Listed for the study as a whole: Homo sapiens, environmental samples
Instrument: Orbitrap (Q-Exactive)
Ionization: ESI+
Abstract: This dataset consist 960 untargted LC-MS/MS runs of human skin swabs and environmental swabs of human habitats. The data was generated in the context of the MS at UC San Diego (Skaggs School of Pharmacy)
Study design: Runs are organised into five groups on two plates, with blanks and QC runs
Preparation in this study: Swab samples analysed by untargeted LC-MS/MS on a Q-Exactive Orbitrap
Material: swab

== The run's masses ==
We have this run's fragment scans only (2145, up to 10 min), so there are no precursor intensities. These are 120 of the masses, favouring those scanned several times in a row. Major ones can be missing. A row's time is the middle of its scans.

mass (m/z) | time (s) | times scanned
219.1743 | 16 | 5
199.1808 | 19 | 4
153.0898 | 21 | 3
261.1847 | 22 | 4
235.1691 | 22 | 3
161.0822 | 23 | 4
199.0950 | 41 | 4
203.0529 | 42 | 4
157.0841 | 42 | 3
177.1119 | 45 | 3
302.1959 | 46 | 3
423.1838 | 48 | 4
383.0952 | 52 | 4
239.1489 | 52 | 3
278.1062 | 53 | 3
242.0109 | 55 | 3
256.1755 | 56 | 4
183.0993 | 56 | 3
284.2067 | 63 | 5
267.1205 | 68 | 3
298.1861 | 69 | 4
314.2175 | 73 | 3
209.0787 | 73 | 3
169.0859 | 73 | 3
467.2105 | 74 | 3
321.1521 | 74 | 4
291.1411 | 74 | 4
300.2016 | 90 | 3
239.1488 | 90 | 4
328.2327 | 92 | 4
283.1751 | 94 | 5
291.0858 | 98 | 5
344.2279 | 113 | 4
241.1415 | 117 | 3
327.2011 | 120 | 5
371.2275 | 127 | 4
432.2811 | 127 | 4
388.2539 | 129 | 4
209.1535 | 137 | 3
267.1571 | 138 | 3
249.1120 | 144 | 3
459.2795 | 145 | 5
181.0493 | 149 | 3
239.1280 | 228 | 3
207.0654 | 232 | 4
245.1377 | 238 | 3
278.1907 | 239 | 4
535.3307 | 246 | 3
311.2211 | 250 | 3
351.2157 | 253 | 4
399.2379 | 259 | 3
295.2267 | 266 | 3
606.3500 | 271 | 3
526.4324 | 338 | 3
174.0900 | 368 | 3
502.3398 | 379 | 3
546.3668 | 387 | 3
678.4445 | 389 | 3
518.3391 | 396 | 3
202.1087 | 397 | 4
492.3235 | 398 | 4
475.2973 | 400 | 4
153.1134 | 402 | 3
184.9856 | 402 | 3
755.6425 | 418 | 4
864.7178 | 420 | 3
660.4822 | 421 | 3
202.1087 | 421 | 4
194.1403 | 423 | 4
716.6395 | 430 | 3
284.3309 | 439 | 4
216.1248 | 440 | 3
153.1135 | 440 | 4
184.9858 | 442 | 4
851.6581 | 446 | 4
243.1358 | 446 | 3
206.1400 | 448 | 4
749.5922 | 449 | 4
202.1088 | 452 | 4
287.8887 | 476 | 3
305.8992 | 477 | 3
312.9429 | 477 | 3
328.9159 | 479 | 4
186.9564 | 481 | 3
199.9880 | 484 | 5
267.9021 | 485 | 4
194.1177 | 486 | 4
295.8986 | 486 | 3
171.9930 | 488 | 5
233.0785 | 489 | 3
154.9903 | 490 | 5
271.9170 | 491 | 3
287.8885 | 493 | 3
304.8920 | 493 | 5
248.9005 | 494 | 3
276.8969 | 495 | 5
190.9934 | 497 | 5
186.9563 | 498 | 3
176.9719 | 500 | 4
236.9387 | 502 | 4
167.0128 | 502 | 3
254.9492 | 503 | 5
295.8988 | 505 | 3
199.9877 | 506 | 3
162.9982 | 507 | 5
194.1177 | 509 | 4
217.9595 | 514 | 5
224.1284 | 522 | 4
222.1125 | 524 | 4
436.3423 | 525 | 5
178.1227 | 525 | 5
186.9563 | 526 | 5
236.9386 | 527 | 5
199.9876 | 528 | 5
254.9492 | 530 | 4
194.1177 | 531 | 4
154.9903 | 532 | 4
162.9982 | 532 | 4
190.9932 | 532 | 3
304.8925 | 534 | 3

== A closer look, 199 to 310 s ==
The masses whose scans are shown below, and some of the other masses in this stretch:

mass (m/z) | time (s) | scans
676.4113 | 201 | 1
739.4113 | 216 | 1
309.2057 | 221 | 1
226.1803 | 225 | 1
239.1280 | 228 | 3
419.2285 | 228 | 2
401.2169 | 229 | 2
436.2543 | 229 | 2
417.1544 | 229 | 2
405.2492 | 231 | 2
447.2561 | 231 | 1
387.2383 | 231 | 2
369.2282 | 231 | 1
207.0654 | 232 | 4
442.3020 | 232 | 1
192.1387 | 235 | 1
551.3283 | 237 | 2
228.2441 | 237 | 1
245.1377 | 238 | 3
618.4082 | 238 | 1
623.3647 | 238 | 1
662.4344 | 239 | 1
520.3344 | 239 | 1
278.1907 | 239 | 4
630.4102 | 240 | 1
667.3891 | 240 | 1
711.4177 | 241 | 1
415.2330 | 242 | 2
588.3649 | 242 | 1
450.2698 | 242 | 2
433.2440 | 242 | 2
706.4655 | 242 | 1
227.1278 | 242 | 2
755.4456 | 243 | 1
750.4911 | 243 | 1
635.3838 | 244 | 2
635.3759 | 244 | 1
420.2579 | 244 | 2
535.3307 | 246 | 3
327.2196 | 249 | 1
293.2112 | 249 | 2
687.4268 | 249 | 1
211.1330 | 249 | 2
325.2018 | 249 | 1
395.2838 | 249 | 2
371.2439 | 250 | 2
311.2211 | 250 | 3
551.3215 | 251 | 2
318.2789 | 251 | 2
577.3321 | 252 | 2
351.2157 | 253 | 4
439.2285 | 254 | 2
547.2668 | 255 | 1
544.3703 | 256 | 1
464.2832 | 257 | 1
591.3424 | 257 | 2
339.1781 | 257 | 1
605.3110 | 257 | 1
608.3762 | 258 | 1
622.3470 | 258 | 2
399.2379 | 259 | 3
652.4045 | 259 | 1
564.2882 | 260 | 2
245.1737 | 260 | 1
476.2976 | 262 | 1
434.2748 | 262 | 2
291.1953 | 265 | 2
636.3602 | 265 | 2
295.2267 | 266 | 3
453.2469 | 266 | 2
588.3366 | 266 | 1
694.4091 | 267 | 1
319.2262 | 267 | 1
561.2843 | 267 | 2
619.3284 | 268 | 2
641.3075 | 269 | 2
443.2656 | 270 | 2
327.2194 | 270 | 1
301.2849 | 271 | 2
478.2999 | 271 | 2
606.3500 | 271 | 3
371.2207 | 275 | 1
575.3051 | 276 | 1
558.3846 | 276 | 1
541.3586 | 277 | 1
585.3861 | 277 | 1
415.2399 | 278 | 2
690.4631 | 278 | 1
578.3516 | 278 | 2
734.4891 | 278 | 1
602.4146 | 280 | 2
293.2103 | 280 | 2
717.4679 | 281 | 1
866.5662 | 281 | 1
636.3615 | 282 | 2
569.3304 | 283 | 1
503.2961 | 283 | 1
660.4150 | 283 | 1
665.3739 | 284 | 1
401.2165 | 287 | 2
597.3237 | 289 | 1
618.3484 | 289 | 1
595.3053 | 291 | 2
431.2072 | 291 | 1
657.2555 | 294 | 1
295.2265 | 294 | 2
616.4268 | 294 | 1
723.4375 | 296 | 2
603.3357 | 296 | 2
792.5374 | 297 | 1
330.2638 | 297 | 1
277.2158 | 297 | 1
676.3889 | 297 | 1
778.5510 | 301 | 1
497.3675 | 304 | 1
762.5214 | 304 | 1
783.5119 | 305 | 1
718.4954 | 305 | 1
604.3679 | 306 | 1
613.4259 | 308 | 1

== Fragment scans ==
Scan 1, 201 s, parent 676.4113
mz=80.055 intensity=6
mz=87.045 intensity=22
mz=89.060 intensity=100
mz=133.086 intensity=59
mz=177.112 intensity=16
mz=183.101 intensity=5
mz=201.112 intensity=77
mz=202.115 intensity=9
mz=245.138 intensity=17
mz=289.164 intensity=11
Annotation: Ion C30H62NO15+, likely [M+NH4]+ of C30H58O15; structure open.
Peaks:
  87.045: C4H7O2+
  89.060: C4H9O2+
  183.101: C10H15O3+
  201.112: C10H17O4+
  245.138: C12H21O5+
  289.164: C14H25O6+
Candidates for C30H58O15 [M+NH4]+, with the chance of each:
  O=C(O)CCCCCCC(=O)OCCOCCOCCOCCOCCOCCOCCOCCOCCOCCOCCO (in silico) (0.07)
  O=C(CCCCCCC(=O)OCCOCCOCCOCCOCCOCCO)OCCOCCOCCOCCOCCO (in silico) (0.04)
  something else (0.89)

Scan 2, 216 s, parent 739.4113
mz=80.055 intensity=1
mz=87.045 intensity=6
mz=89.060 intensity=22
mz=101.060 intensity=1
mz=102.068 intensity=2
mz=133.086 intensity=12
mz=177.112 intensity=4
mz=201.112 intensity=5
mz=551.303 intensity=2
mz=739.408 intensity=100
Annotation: Ion C33H64NaO16+, likely [M+Na]+ of C33H64O16; structure open. This ion alone may not settle the call.
Peaks:
  87.045: C4H7O2+
  89.060: C4H9O2+
  101.060: C5H9O2+
  201.112: C10H17O4+
  551.303: C24H48NaO12+
  739.408: precursor

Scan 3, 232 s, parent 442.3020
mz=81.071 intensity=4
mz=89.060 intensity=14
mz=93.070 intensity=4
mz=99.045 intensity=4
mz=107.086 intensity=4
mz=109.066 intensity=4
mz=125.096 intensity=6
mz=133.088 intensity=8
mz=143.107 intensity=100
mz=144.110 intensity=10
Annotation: Fragments with one fitting formula: 89.060 C4H9O2+. Candidate ion formulas, none certain: C20H44NO9+, score 0.19. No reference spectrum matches.

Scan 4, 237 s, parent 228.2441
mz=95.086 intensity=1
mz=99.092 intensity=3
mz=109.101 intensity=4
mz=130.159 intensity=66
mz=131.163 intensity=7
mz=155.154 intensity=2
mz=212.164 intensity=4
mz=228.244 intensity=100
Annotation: Fragments with one fitting formula: 130.159 C8H20N+. Candidate ion formulas, none certain: C13H30N3+, score 0.12. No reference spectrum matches.

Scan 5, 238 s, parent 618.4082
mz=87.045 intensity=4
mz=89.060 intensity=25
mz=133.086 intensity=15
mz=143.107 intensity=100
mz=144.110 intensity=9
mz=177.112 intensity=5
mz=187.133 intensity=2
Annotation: Likely CCCCCC(=O)OCCOCCOCCOCCOCCOCCOCCOCCOCCOCCOCCO (C28H56O13, [M+NH4]+).
Peaks:
  87.045: C4H7O2+
  89.060: C4H9O2+
  143.107: C8H15O2+
Candidates for C28H56O13 [M+NH4]+, with the chance of each:
  CCCCCC(=O)OCCOCCOCCOCCOCCOCCOCCOCCOCCOCCOCCO (0.72)
  CCC(C)(C)C(=O)OCCOCCOCCOCCOCCOCCOCCOCCOCCOCCOCCO (0.03)
  something else (0.25)

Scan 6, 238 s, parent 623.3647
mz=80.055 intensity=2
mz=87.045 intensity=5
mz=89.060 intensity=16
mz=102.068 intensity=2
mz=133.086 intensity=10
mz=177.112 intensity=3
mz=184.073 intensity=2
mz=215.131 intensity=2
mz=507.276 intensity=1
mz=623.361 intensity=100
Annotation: Appears at about the same time as scan 5, and together they fit one molecule, C28H56O13, as [M+NH4]+ there and [M+Na]+ here. [M+Na]+ of C28H56O13; best candidate, uncertain: CCCCCC(=O)OCCOCCOCCOCCOCCOCCOCCOCCOCCOCCOCCO. This ion alone may not settle the call.
Peaks:
  87.045: C4H7O2+
  89.060: C4H9O2+
  507.276: C22H44NaO11+
  623.361: precursor

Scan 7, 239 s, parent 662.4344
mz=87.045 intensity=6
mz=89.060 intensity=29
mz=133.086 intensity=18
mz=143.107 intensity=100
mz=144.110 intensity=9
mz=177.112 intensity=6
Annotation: Likely CCCCCC(=O)OCCOCCOCCOCCOCCOCCOCCOCCOCCOCCOCCOCCO (C30H60O14, [M+NH4]+).
Peaks:
  87.045: C4H7O2+
  89.060: C4H9O2+
  143.107: C8H15O2+
Candidates for C30H60O14 [M+NH4]+, with the chance of each:
  CCCCCC(=O)OCCOCCOCCOCCOCCOCCOCCOCCOCCOCCOCCOCCO (0.74)
  something else (0.26)

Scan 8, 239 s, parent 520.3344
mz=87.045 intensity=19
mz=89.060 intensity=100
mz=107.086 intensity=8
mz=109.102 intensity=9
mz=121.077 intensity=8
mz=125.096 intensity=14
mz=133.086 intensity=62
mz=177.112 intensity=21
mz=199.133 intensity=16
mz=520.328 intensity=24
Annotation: Likely undecaethylene glycol, OCCOCCOCCOCCOCCOCCOCCOCCOCCOCCOCCO (C22H46O12, [M+NH4]+).
Peaks:
  87.045: C4H7O2+
  89.060: C4H9O2+
  107.086: C8H11+
  109.102: C8H13+
  125.096: C8H13O+
  199.133: C11H19O3+
  520.328: precursor
Candidates for C22H46O12 [M+NH4]+, with the chance of each:
  undecaethylene glycol, OCCOCCOCCOCCOCCOCCOCCOCCOCCOCCOCCO (0.75)
  something else (0.25)

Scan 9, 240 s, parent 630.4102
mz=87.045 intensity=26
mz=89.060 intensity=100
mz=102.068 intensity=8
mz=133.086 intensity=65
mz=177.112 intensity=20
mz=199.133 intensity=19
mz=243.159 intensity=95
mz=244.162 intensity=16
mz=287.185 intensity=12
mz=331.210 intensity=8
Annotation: Fragments with one fitting formula: 89.060 C4H9O2+, 87.045 C4H7O2+. Commonly read as 89.060 (polyethylene glycol unit), though other structures fit. Formula: undetermined. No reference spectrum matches.

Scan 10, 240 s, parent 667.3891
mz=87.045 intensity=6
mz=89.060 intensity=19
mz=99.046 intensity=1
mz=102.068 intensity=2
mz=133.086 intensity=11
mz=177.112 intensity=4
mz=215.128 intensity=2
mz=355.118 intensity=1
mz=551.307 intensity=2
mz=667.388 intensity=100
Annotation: Elutes with scan 7, and together they fit one molecule, C30H60O14, as [M+NH4]+ there and [M+Na]+ here. [M+Na]+ of C30H60O14; best candidate, uncertain: CCCCCC(=O)OCCOCCOCCOCCOCCOCCOCCOCCOCCOCCOCCOCCO. This ion alone may not settle the call.
Peaks:
  87.045: C4H7O2+
  89.060: C4H9O2+
  215.128: C11H19O4+
  551.307: C24H48NaO12+
  667.388: precursor

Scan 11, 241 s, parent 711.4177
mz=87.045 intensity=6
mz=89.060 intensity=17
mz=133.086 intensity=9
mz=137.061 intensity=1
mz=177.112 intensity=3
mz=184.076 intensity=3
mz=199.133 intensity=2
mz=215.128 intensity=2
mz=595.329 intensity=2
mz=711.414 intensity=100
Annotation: Fragments with one fitting formula: 89.060 C4H9O2+, 87.045 C4H7O2+. Commonly read as 89.060 (polyethylene glycol unit), though other structures fit. Formula: undetermined. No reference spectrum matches.

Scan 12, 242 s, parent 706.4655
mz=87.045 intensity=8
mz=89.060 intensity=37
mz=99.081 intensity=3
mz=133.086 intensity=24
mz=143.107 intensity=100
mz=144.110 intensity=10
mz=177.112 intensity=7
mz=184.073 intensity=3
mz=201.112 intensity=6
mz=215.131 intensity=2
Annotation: Fragments with one fitting formula: 89.060 C4H9O2+. Commonly read as 89.060 (polyethylene glycol unit), though other structures fit. Candidate ion formulas, none certain: C36H69NO10P+, score 0.22. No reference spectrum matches.

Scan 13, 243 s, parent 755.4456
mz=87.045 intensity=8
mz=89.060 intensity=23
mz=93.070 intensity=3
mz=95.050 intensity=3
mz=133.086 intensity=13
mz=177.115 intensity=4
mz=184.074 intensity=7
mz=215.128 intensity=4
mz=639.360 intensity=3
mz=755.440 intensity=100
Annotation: Fragments with one fitting formula: 95.050 C6H7O+, 93.070 C7H9+, 89.060 C4H9O2+, 87.045 C4H7O2+. Commonly read as 89.060 (polyethylene glycol unit), though other structures fit. Formula: undetermined. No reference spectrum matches.

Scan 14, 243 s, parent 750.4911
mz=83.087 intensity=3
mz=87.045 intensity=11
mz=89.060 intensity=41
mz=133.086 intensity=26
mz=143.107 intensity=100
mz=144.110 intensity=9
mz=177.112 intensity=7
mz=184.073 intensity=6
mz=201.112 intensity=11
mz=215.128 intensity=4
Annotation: Fragments with one fitting formula: 89.060 C4H9O2+, 87.045 C4H7O2+. Commonly read as 89.060 (polyethylene glycol unit), though other structures fit. Candidate ion formulas, none certain: C38H73NO11P+, score 0.09. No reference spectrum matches.

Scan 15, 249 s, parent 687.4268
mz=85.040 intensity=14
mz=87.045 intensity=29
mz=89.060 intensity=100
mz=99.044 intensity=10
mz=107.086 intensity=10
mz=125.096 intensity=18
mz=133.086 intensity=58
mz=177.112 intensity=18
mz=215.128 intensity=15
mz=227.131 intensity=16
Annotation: Fragments with one fitting formula: 107.086 C8H11+, 99.044 C5H7O2+, 89.060 C4H9O2+, 87.045 C4H7O2+, 85.040 C3H5N2O+. Commonly read as 89.060 (polyethylene glycol unit), though other structures fit. Formula: undetermined. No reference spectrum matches.

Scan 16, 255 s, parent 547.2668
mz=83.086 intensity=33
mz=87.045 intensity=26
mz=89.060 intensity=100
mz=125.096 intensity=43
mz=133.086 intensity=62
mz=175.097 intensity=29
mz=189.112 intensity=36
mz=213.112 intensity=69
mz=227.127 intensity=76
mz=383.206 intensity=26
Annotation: Fragments with one fitting formula: 89.060 C4H9O2+, 87.045 C4H7O2+, 83.086 C6H11+. Commonly read as 89.060 (polyethylene glycol unit), though other structures fit. Formula: undetermined. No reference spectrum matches.

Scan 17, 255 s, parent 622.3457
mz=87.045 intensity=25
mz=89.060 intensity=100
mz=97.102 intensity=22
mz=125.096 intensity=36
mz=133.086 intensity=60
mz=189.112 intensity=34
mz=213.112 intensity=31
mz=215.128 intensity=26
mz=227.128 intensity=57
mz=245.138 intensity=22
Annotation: Fragments with one fitting formula: 97.102 C7H13+, 89.060 C4H9O2+, 87.045 C4H7O2+. Commonly read as 89.060 (polyethylene glycol unit), though other structures fit. Formula: undetermined. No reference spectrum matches.

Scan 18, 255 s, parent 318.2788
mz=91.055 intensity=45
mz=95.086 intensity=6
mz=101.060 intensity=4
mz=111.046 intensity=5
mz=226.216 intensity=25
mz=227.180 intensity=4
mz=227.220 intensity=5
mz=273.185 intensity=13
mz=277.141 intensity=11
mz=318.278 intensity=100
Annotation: Ion C21H36NO+, likely [M]+ of C21H36NO; structure open.
Peaks:
  91.055: C7H7+
  95.086: C7H11+
  226.216: C14H28NO+
  318.278: precursor
Candidates for C21H36NO [M]+, with the chance of each:
  CC(=O)CCCCCCCCCC[N+](C)(C)Cc1ccccc1 (in silico) (0.21)
  something else (0.79)

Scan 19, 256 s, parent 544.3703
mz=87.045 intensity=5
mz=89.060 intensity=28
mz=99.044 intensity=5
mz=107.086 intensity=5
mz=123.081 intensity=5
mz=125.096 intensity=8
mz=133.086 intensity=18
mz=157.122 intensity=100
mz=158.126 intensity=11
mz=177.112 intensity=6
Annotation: [M+NH4]+ of C25H50O11; best candidate, uncertain: CCCCCCC(=O)OCCOCCOCCOCCOCCOCCOCCOCCOCCO.
Peaks:
  87.045: C4H7O2+
  89.060: C4H9O2+
  99.044: C5H7O2+
  107.086: C8H11+
  123.081: C8H11O+
  125.096: C8H13O+
  157.122: C9H17O2+
Candidates for C25H50O11 [M+NH4]+, with the chance of each:
  CCCCCCC(=O)OCCOCCOCCOCCOCCOCCOCCOCCOCCO (0.59)
  something else (0.41)

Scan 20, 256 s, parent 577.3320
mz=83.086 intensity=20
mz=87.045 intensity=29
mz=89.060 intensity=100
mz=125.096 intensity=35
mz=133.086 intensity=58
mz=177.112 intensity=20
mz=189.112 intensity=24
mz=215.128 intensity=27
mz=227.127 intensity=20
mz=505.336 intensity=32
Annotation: Fragments with one fitting formula: 89.060 C4H9O2+, 87.045 C4H7O2+, 83.086 C6H11+. Commonly read as 89.060 (polyethylene glycol unit), though other structures fit. Candidate ion formulas, none certain: C27H49N2O11+, score 0.09. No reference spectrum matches.

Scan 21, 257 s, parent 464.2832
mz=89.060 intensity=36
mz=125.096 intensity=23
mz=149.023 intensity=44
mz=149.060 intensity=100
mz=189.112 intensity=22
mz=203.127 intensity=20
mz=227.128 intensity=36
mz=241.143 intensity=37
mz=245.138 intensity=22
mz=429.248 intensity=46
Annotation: Ion formula probably C22H42NO9+.
Peaks:
  89.060: C4H9O2+
  125.096: C8H13O+
  149.023: C8H5O3+
  149.060: C9H9O2+
  189.112: C9H17O4+
  203.127: C10H19O4+
  227.128: C12H19O4+
  241.143: C13H21O4+
  245.138: C12H21O5+
  429.248: C22H37O8+

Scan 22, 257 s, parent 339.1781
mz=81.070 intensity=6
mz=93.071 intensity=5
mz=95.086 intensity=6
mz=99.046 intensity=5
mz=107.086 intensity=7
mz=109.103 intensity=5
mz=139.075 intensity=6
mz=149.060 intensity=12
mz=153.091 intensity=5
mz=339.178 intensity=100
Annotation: Fragments with one fitting formula: 107.086 C8H11+, 95.086 C7H11+, 81.070 C6H9+. Candidate ion formulas, none certain: C16H26F3O4+, score 0.12. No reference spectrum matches. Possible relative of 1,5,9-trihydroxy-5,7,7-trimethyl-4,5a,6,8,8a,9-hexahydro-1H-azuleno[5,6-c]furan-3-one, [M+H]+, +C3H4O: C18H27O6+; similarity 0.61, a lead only.

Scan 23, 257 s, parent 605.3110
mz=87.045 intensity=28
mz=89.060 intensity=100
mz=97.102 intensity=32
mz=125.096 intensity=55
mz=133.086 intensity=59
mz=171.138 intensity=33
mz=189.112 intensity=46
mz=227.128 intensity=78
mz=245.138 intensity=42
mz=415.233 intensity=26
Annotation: Fragments with one fitting formula: 97.102 C7H13+, 89.060 C4H9O2+, 87.045 C4H7O2+. Commonly read as 89.060 (polyethylene glycol unit), though other structures fit. Candidate ion formulas, none certain: C36H45O8+, score 0.17. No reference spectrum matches.

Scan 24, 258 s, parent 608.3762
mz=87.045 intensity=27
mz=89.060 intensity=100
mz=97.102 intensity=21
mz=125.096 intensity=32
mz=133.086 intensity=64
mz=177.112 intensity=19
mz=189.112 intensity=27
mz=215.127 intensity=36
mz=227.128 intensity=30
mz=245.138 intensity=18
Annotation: Fragments with one fitting formula: 97.102 C7H13+, 89.060 C4H9O2+, 87.045 C4H7O2+. Commonly read as 89.060 (polyethylene glycol unit), though other structures fit. Candidate ion formulas, none certain: C33H54NO9+, score 0.08. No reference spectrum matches.

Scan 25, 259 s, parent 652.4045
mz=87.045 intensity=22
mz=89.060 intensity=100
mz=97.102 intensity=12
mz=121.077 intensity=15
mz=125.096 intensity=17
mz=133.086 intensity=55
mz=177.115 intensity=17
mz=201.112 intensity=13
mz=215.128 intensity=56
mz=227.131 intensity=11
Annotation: Ion formula probably C35H58NO10+. The call may need more than this one scan.
Peaks:
  87.045: C4H7O2+
  97.102: C7H13+
  125.096: C8H13O+
  201.112: C10H17O4+
  215.128: C11H19O4+
  227.131: C15H17NO+•

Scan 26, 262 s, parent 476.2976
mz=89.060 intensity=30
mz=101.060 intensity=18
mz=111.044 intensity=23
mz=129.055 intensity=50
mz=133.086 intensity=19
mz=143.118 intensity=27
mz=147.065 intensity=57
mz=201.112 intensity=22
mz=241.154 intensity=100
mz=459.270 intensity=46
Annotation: Losses from the precursor: NH3 to 459.270. Fragments with one fitting formula: 101.060 C5H9O2+, 89.060 C4H9O2+. Commonly read as 89.060 (polyethylene glycol unit), though other structures fit. Candidate ion formulas, none certain: C22H42N3O8+, score 0.44. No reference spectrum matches.

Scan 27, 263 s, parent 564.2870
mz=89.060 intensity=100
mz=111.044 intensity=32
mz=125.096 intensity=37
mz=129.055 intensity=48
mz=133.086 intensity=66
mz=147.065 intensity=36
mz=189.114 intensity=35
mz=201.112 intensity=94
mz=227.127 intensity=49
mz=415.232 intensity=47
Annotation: Fragments with one fitting formula: 89.060 C4H9O2+. Commonly read as 89.060 (polyethylene glycol unit), though other structures fit. Formula: undetermined. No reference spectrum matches.

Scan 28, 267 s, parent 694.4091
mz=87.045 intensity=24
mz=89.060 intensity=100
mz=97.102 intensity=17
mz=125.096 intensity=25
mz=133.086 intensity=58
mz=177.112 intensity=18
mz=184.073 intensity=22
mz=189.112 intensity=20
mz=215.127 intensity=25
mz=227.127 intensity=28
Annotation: Fragments with one fitting formula: 97.102 C7H13+, 89.060 C4H9O2+, 87.045 C4H7O2+. Commonly read as 89.060 (polyethylene glycol unit), though other structures fit. Candidate ion formulas, none certain: C37H61NO9P+, score 0.23. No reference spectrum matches.

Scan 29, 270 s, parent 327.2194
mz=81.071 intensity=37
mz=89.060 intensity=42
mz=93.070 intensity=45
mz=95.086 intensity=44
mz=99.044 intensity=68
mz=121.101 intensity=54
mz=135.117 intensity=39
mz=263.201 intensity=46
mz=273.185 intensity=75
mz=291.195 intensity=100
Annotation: Fragments with one fitting formula: 135.117 C10H15+, 121.101 C9H13+, 99.044 C5H7O2+, 95.086 C7H11+, 93.070 C7H9+, 89.060 C4H9O2+, 81.071 C6H9+. Commonly read as 89.060 (polyethylene glycol unit), though other structures fit. Formula: undetermined. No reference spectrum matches.

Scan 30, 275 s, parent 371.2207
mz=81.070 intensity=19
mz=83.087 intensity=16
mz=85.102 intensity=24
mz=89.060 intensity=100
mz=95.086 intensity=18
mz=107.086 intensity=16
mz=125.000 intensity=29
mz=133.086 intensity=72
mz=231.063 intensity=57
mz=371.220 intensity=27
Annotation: Ion formula probably C16H36O7P+. May be an in-source fragment.
Peaks:
  81.070: C6H9+
  85.102: C6H13+
  89.060: C4H9O2+
  95.086: C7H11+
  107.086: C8H11+
  125.000: C2H6O4P+
  231.063: C6H16O7P+
  371.220: precursor

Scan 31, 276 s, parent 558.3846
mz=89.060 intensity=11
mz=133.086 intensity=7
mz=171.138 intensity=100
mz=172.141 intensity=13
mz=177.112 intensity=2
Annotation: Likely CCCCCCCC(=O)OCCOCCOCCOCCOCCOCCOCCOCCOCCO (C26H52O11, [M+NH4]+).
Peaks:
  89.060: C4H9O2+
  171.138: C10H19O2+
Candidates for C26H52O11 [M+NH4]+, with the chance of each:
  CCCCCCCC(=O)OCCOCCOCCOCCOCCOCCOCCOCCOCCO (0.74)
  CCCCC(CC)C(=O)OCCOCCOCCOCCOCCOCCOCCOCCOCCO (0.05)
  something else (0.21)

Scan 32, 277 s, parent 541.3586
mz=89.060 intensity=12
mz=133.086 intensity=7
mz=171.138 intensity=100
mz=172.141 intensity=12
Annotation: Comes out with scan 31, and the two masses fit one molecule, C26H52O11, as [M+NH4]+ there and [M+H]+ here. [M+H]+ of C26H52O11; best candidate, uncertain: CCCCCCCC(=O)OCCOCCOCCOCCOCCOCCOCCOCCOCCO.
Peaks:
  89.060: C4H9O2+
  171.138: C10H19O2+
Candidates for C26H52O11 [M+H]+, with the chance of each:
  CCCCCCCC(=O)OCCOCCOCCOCCOCCOCCOCCOCCOCCO (0.52)
  CCCCC(CC)C(=O)OCCOCCOCCOCCOCCOCCOCCOCCOCCO (0.14)
  something else (0.34)

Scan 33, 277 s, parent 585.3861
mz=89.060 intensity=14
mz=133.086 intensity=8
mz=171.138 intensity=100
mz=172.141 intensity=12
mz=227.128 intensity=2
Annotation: [M+H]+ of C28H56O12; best candidate, uncertain: CCCCCCCC(=O)OCCOCCOCCOCCOCCOCCOCCOCCOCCOCCO.
Peaks:
  89.060: C4H9O2+
  171.138: C10H19O2+
Candidates for C28H56O12 [M+H]+, with the chance of each:
  CCCCCCCC(=O)OCCOCCOCCOCCOCCOCCOCCOCCOCCOCCO (0.55)
  CCCCC(CC)C(=O)OCCOCCOCCOCCOCCOCCOCCOCCOCCOCCO (0.11)
  something else (0.34)

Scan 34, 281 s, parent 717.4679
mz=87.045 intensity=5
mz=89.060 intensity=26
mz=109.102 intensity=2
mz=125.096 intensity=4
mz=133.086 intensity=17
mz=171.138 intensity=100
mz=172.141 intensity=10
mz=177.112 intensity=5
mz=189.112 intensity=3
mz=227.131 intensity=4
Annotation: Likely CCCCCCCC(=O)OCCOCCOCCOCCOCCOCCOCCOCCOCCOCCOCCOCCOCCO (C34H68O15, [M+H]+). Class: Fatty Acyls.
Peaks:
  87.045: C4H7O2+
  89.060: C4H9O2+
  171.138: C10H19O2+
Candidates for C34H68O15 [M+H]+, with the chance of each:
  CCCCCCCC(=O)OCCOCCOCCOCCOCCOCCOCCOCCOCCOCCOCCOCCOCCO (0.72)
  something else (0.28)

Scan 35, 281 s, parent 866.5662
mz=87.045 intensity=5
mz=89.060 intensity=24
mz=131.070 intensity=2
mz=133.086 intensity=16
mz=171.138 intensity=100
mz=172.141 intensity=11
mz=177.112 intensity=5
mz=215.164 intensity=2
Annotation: Likely CCCCCCCC(=O)OCCOCCOCCOCCOCCOCCOCCOCCOCCOCCOCCOCCOCCOCCOCCOCCO (C40H80O18, [M+NH4]+).
Peaks:
  87.045: C4H7O2+
  89.060: C4H9O2+
  171.138: C10H19O2+
Candidates for C40H80O18 [M+NH4]+, with the chance of each:
  CCCCCCCC(=O)OCCOCCOCCOCCOCCOCCOCCOCCOCCOCCOCCOCCOCCOCCOCCOCCO (0.73)
  something else (0.27)

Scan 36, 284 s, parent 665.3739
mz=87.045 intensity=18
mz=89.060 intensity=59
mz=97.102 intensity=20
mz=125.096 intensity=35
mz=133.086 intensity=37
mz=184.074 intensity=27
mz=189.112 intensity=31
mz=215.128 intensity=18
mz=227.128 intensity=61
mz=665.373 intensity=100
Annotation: Fragments with one fitting formula: 97.102 C7H13+, 89.060 C4H9O2+, 87.045 C4H7O2+. Commonly read as 89.060 (polyethylene glycol unit), though other structures fit. Formula: undetermined. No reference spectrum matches.

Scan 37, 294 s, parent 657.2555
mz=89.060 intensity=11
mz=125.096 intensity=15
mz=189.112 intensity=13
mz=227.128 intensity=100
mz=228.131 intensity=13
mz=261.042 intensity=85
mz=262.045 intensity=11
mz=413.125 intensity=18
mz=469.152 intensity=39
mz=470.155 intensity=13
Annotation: Fragments with one fitting formula: 89.060 C4H9O2+. Formula: undetermined. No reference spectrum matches.

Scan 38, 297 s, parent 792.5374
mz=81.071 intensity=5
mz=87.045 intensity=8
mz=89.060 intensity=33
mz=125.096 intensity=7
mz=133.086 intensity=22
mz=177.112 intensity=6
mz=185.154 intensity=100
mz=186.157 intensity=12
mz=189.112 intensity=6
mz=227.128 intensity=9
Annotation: Fragments with one fitting formula: 89.060 C4H9O2+, 87.045 C4H7O2+. Commonly read as 89.060 (polyethylene glycol unit), though other structures fit. Formula: undetermined. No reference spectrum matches.

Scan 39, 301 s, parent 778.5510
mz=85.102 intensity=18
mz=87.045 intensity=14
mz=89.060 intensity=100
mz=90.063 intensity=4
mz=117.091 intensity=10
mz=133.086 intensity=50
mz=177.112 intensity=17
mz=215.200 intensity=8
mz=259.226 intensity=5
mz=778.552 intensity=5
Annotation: [M+NH4]+ of C37H76O15; a weak lead is CCCCCCCCCOCCOCCOCCOCCOCCOCCOCCOCCOCCOCCOCCOCCOCCOCCO or something close to it.
Peaks:
  85.102: C6H13+
  87.045: C4H7O2+
  89.060: C4H9O2+
  117.091: C6H13O2+
  215.200: C13H27O2+
  259.226: C15H31O3+
  778.552: precursor
Candidates for C37H76O15 [M+NH4]+, with the chance of each:
  CCCCCCCCCOCCOCCOCCOCCOCCOCCOCCOCCOCCOCCOCCOCCOCCOCCO (0.38)
  something else (0.62)

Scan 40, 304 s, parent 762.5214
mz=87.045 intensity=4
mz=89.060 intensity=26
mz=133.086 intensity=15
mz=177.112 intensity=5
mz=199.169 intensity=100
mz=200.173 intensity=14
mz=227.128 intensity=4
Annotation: Likely CCCCCCCCCC(=O)OCCOCCOCCOCCOCCOCCOCCOCCOCCOCCOCCOCCOCCO (C36H72O15, [M+NH4]+).
Peaks:
  89.060: C4H9O2+
  199.169: C12H23O2+
Candidates for C36H72O15 [M+NH4]+, with the chance of each:
  CCCCCCCCCC(=O)OCCOCCOCCOCCOCCOCCOCCOCCOCCOCCOCCOCCOCCO (0.72)
  something else (0.28)

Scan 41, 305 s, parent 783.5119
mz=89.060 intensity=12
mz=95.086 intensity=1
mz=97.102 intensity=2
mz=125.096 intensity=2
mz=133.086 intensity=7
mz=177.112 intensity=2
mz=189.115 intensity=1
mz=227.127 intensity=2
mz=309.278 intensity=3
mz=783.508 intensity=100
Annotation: Appears at about the same time as scan 39, and the two masses fit one molecule, C37H76O15, as [M+NH4]+ there and [M+Na]+ here. From this scan alone: Fragments with one fitting formula: 97.102 C7H13+, 95.086 C7H11+, 89.060 C4H9O2+. Commonly read as 89.060 (polyethylene glycol unit), though other structures fit. Formula: undetermined. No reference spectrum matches.

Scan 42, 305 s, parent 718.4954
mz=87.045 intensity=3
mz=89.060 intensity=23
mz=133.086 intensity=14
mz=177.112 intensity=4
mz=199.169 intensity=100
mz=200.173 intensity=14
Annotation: [M+NH4]+ of C34H68O14; best candidate, uncertain: CCCCCCCCCC(=O)OCCOCCOCCOCCOCCOCCOCCOCCOCCOCCOCCOCCO.
Peaks:
  89.060: C4H9O2+
  199.169: C12H23O2+
Candidates for C34H68O14 [M+NH4]+, with the chance of each:
  CCCCCCCCCC(=O)OCCOCCOCCOCCOCCOCCOCCOCCOCCOCCOCCOCCO (0.62)
  something else (0.38)

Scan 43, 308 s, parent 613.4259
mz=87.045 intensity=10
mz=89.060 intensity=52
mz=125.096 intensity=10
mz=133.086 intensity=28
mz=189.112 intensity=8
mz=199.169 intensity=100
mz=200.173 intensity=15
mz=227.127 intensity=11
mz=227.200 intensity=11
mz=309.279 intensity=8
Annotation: Fragments with one fitting formula: 89.060 C4H9O2+, 87.045 C4H7O2+. Commonly read as 89.060 (polyethylene glycol unit), though other structures fit. Formula: undetermined. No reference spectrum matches.

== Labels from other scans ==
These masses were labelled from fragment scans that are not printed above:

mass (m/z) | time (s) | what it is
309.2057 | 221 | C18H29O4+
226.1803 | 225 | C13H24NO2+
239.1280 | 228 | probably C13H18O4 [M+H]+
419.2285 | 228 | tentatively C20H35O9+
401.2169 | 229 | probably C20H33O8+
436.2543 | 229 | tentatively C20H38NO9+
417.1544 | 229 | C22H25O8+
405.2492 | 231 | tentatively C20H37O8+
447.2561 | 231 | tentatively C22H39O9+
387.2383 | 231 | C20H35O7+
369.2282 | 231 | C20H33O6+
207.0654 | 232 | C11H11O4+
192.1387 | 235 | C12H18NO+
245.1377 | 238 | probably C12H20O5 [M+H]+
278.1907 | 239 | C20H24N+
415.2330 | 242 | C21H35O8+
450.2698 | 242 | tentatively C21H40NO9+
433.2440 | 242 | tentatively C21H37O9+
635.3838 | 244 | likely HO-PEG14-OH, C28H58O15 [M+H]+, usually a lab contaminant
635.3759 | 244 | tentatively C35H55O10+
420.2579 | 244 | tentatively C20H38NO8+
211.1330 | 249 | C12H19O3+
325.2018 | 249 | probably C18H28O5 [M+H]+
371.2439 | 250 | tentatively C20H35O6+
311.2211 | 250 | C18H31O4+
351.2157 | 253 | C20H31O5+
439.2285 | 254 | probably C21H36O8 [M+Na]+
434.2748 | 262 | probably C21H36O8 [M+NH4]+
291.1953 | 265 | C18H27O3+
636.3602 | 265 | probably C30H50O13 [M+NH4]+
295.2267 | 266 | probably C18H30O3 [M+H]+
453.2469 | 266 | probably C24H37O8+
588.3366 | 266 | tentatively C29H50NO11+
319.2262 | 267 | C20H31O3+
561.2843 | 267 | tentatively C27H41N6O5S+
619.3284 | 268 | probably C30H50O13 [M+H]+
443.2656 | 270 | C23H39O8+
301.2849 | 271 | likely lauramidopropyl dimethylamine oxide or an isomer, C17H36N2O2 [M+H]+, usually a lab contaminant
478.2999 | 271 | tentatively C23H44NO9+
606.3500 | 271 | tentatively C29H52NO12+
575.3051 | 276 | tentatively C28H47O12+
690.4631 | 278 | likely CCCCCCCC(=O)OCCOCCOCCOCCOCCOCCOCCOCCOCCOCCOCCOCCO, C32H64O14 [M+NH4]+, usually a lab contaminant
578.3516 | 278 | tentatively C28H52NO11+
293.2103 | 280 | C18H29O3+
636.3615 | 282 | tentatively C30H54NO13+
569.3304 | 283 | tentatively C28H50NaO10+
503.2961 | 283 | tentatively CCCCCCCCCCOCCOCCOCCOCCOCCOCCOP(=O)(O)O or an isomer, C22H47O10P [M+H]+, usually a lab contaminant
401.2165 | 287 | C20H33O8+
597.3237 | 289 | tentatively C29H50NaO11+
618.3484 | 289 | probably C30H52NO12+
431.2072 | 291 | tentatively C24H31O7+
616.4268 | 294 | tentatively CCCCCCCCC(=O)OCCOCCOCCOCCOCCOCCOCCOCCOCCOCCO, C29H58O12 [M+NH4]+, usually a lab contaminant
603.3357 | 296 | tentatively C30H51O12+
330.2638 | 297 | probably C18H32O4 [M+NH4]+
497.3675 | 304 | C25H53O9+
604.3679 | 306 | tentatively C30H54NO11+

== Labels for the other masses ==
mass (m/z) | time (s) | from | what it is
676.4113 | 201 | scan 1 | probably C30H58O15 [M+NH4]+
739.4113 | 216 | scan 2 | probably C33H64O16 [M+Na]+
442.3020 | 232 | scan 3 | unknown
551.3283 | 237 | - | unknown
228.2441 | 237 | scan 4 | unknown
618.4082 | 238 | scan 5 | likely CCCCCC(=O)OCCOCCOCCOCCOCCOCCOCCOCCOCCOCCOCCO, C28H56O13 [M+NH4]+, usually a lab contaminant
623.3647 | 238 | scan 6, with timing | probably [M+Na]+ of the molecule that gives 618.4082 (likely CCCCCC(=O)OCCOCCOCCOCCOCCOCCOCCOCCOCCOCCOCCO), usually a lab contaminant
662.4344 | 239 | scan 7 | likely CCCCCC(=O)OCCOCCOCCOCCOCCOCCOCCOCCOCCOCCOCCOCCO, C30H60O14 [M+NH4]+, usually a lab contaminant
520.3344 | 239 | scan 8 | likely undecaethylene glycol, C22H46O12 [M+NH4]+, usually a lab contaminant
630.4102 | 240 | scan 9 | unknown
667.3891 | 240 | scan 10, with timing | probably [M+Na]+ of the molecule that gives 662.4344 (C30H60O14), usually a lab contaminant
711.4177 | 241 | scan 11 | unknown
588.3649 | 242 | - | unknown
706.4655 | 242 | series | probably a PEG-type polymer or detergent, in a series 44.026 Da apart in neutral mass
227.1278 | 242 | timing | probably [M+H-H2O]+ of the molecule that gives 245.1377 (C12H20O5)
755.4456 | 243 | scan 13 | unknown
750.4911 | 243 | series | probably a PEG-type polymer or detergent, in a series 44.026 Da apart in neutral mass
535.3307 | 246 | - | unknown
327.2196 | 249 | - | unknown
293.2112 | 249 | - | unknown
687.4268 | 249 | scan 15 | unknown
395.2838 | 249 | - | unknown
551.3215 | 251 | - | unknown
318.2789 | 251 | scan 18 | probably C21H36NO [M]+
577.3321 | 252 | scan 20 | unknown
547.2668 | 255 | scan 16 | unknown
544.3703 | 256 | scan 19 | tentatively CCCCCCC(=O)OCCOCCOCCOCCOCCOCCOCCOCCOCCO, C25H50O11 [M+NH4]+, usually a lab contaminant
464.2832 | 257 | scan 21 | tentatively C22H42NO9+
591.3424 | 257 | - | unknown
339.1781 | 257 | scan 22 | unknown
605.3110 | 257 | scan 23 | unknown
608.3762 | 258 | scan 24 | unknown
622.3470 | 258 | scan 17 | unknown
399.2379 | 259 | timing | probably [M+H-H2O]+ of the molecule that gives 434.2748 (C21H36O8)
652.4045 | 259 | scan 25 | tentatively C35H58NO10+
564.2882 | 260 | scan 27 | unknown
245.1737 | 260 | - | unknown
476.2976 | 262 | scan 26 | unknown
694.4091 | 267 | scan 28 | unknown
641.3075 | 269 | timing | probably [M+Na]+ of the molecule that gives 619.3284 (C30H50O13)
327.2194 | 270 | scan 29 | unknown
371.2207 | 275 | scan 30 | tentatively C16H36O7P+
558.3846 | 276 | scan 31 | likely CCCCCCCC(=O)OCCOCCOCCOCCOCCOCCOCCOCCOCCO, C26H52O11 [M+NH4]+, usually a lab contaminant
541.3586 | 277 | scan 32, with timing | probably [M+H]+ of the molecule that gives 558.3846 (likely CCCCCCCC(=O)OCCOCCOCCOCCOCCOCCOCCOCCOCCO), usually a lab contaminant
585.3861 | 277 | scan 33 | tentatively CCCCCCCC(=O)OCCOCCOCCOCCOCCOCCOCCOCCOCCOCCO, C28H56O12 [M+H]+, usually a lab contaminant
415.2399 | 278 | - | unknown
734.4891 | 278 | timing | probably [M+NH4]+ of the molecule that gives 717.4679 (C34H68O15), usually a lab contaminant
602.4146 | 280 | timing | probably [M+NH4]+ of the molecule that gives 585.3861 (tentatively CCCCCCCC(=O)OCCOCCOCCOCCOCCOCCOCCOCCOCCOCCO), usually a lab contaminant
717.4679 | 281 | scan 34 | likely CCCCCCCC(=O)OCCOCCOCCOCCOCCOCCOCCOCCOCCOCCOCCOCCOCCO, C34H68O15 [M+H]+, usually a lab contaminant
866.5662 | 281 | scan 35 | likely CCCCCCCC(=O)OCCOCCOCCOCCOCCOCCOCCOCCOCCOCCOCCOCCOCCOCCOCCOCCO, C40H80O18 [M+NH4]+, usually a lab contaminant
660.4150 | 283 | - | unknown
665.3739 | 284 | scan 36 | unknown
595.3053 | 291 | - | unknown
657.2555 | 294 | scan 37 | unknown
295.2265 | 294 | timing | probably [M+H-H2O]+ of the molecule that gives 330.2638 (C18H32O4)
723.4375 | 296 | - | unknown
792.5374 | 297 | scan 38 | unknown
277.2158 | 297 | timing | probably [M+H-2H2O]+ of the molecule that gives 330.2638 (C18H32O4)
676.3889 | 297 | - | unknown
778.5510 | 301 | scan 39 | tentatively CCCCCCCCCOCCOCCOCCOCCOCCOCCOCCOCCOCCOCCOCCOCCOCCOCCO or an isomer, C37H76O15 [M+NH4]+, usually a lab contaminant
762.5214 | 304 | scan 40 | likely CCCCCCCCCC(=O)OCCOCCOCCOCCOCCOCCOCCOCCOCCOCCOCCOCCOCCO, C36H72O15 [M+NH4]+, usually a lab contaminant
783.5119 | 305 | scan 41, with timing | probably [M+Na]+ of the molecule that gives 778.5510 (C37H76O15), usually a lab contaminant
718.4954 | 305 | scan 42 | tentatively CCCCCCCCCC(=O)OCCOCCOCCOCCOCCOCCOCCOCCOCCOCCOCCOCCO, C34H68O14 [M+NH4]+, usually a lab contaminant
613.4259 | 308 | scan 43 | unknown

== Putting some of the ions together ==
- At 238 s, 2 masses probably come from one molecule, C12H20O5: 245.1377 [M+H]+ and 227.1278 [M+H-H2O]+.
- At 238 s, 2 masses probably come from one molecule, likely CCCCCC(=O)OCCOCCOCCOCCOCCOCCOCCOCCOCCOCCOCCO (C28H56O13), usually a lab contaminant: 618.4082 [M+NH4]+ and 623.3647 [M+Na]+.
- At 239 s, 2 masses probably come from one molecule, likely CCCCCC(=O)OCCOCCOCCOCCOCCOCCOCCOCCOCCOCCOCCOCCO (C30H60O14), usually a lab contaminant: 662.4344 [M+NH4]+ and 667.3891 [M+Na]+.
- At 262 s, 2 masses probably come from one molecule, C21H36O8: 434.2748 [M+NH4]+ and 399.2379 [M+H-H2O]+.
- At 268 s, 2 masses probably come from one molecule, C30H50O13: 619.3284 [M+H]+ and 641.3075 [M+Na]+.
- At 276 s, 2 masses probably come from one molecule, likely CCCCCCCC(=O)OCCOCCOCCOCCOCCOCCOCCOCCOCCO (C26H52O11), usually a lab contaminant: 558.3846 [M+NH4]+ and 541.3586 [M+H]+.
- At 277 s, 2 masses probably come from one molecule, tentatively CCCCCCCC(=O)OCCOCCOCCOCCOCCOCCOCCOCCOCCOCCO (C28H56O12), usually a lab contaminant: 585.3861 [M+H]+ and 602.4146 [M+NH4]+.
- At 281 s, 2 masses probably come from one molecule, likely CCCCCCCC(=O)OCCOCCOCCOCCOCCOCCOCCOCCOCCOCCOCCOCCOCCO (C34H68O15), usually a lab contaminant: 717.4679 [M+H]+ and 734.4891 [M+NH4]+.
- At 297 s, 3 masses probably come from one molecule, C18H32O4: 330.2638 [M+NH4]+, 295.2265 [M+H-H2O]+ and 277.2158 [M+H-2H2O]+.
- At 301 s, 2 masses probably come from one molecule, tentatively CCCCCCCCCOCCOCCOCCOCCOCCOCCOCCOCCOCCOCCOCCOCCOCCOCCO or an isomer (C37H76O15), usually a lab contaminant: 778.5510 [M+NH4]+ and 783.5119 [M+Na]+.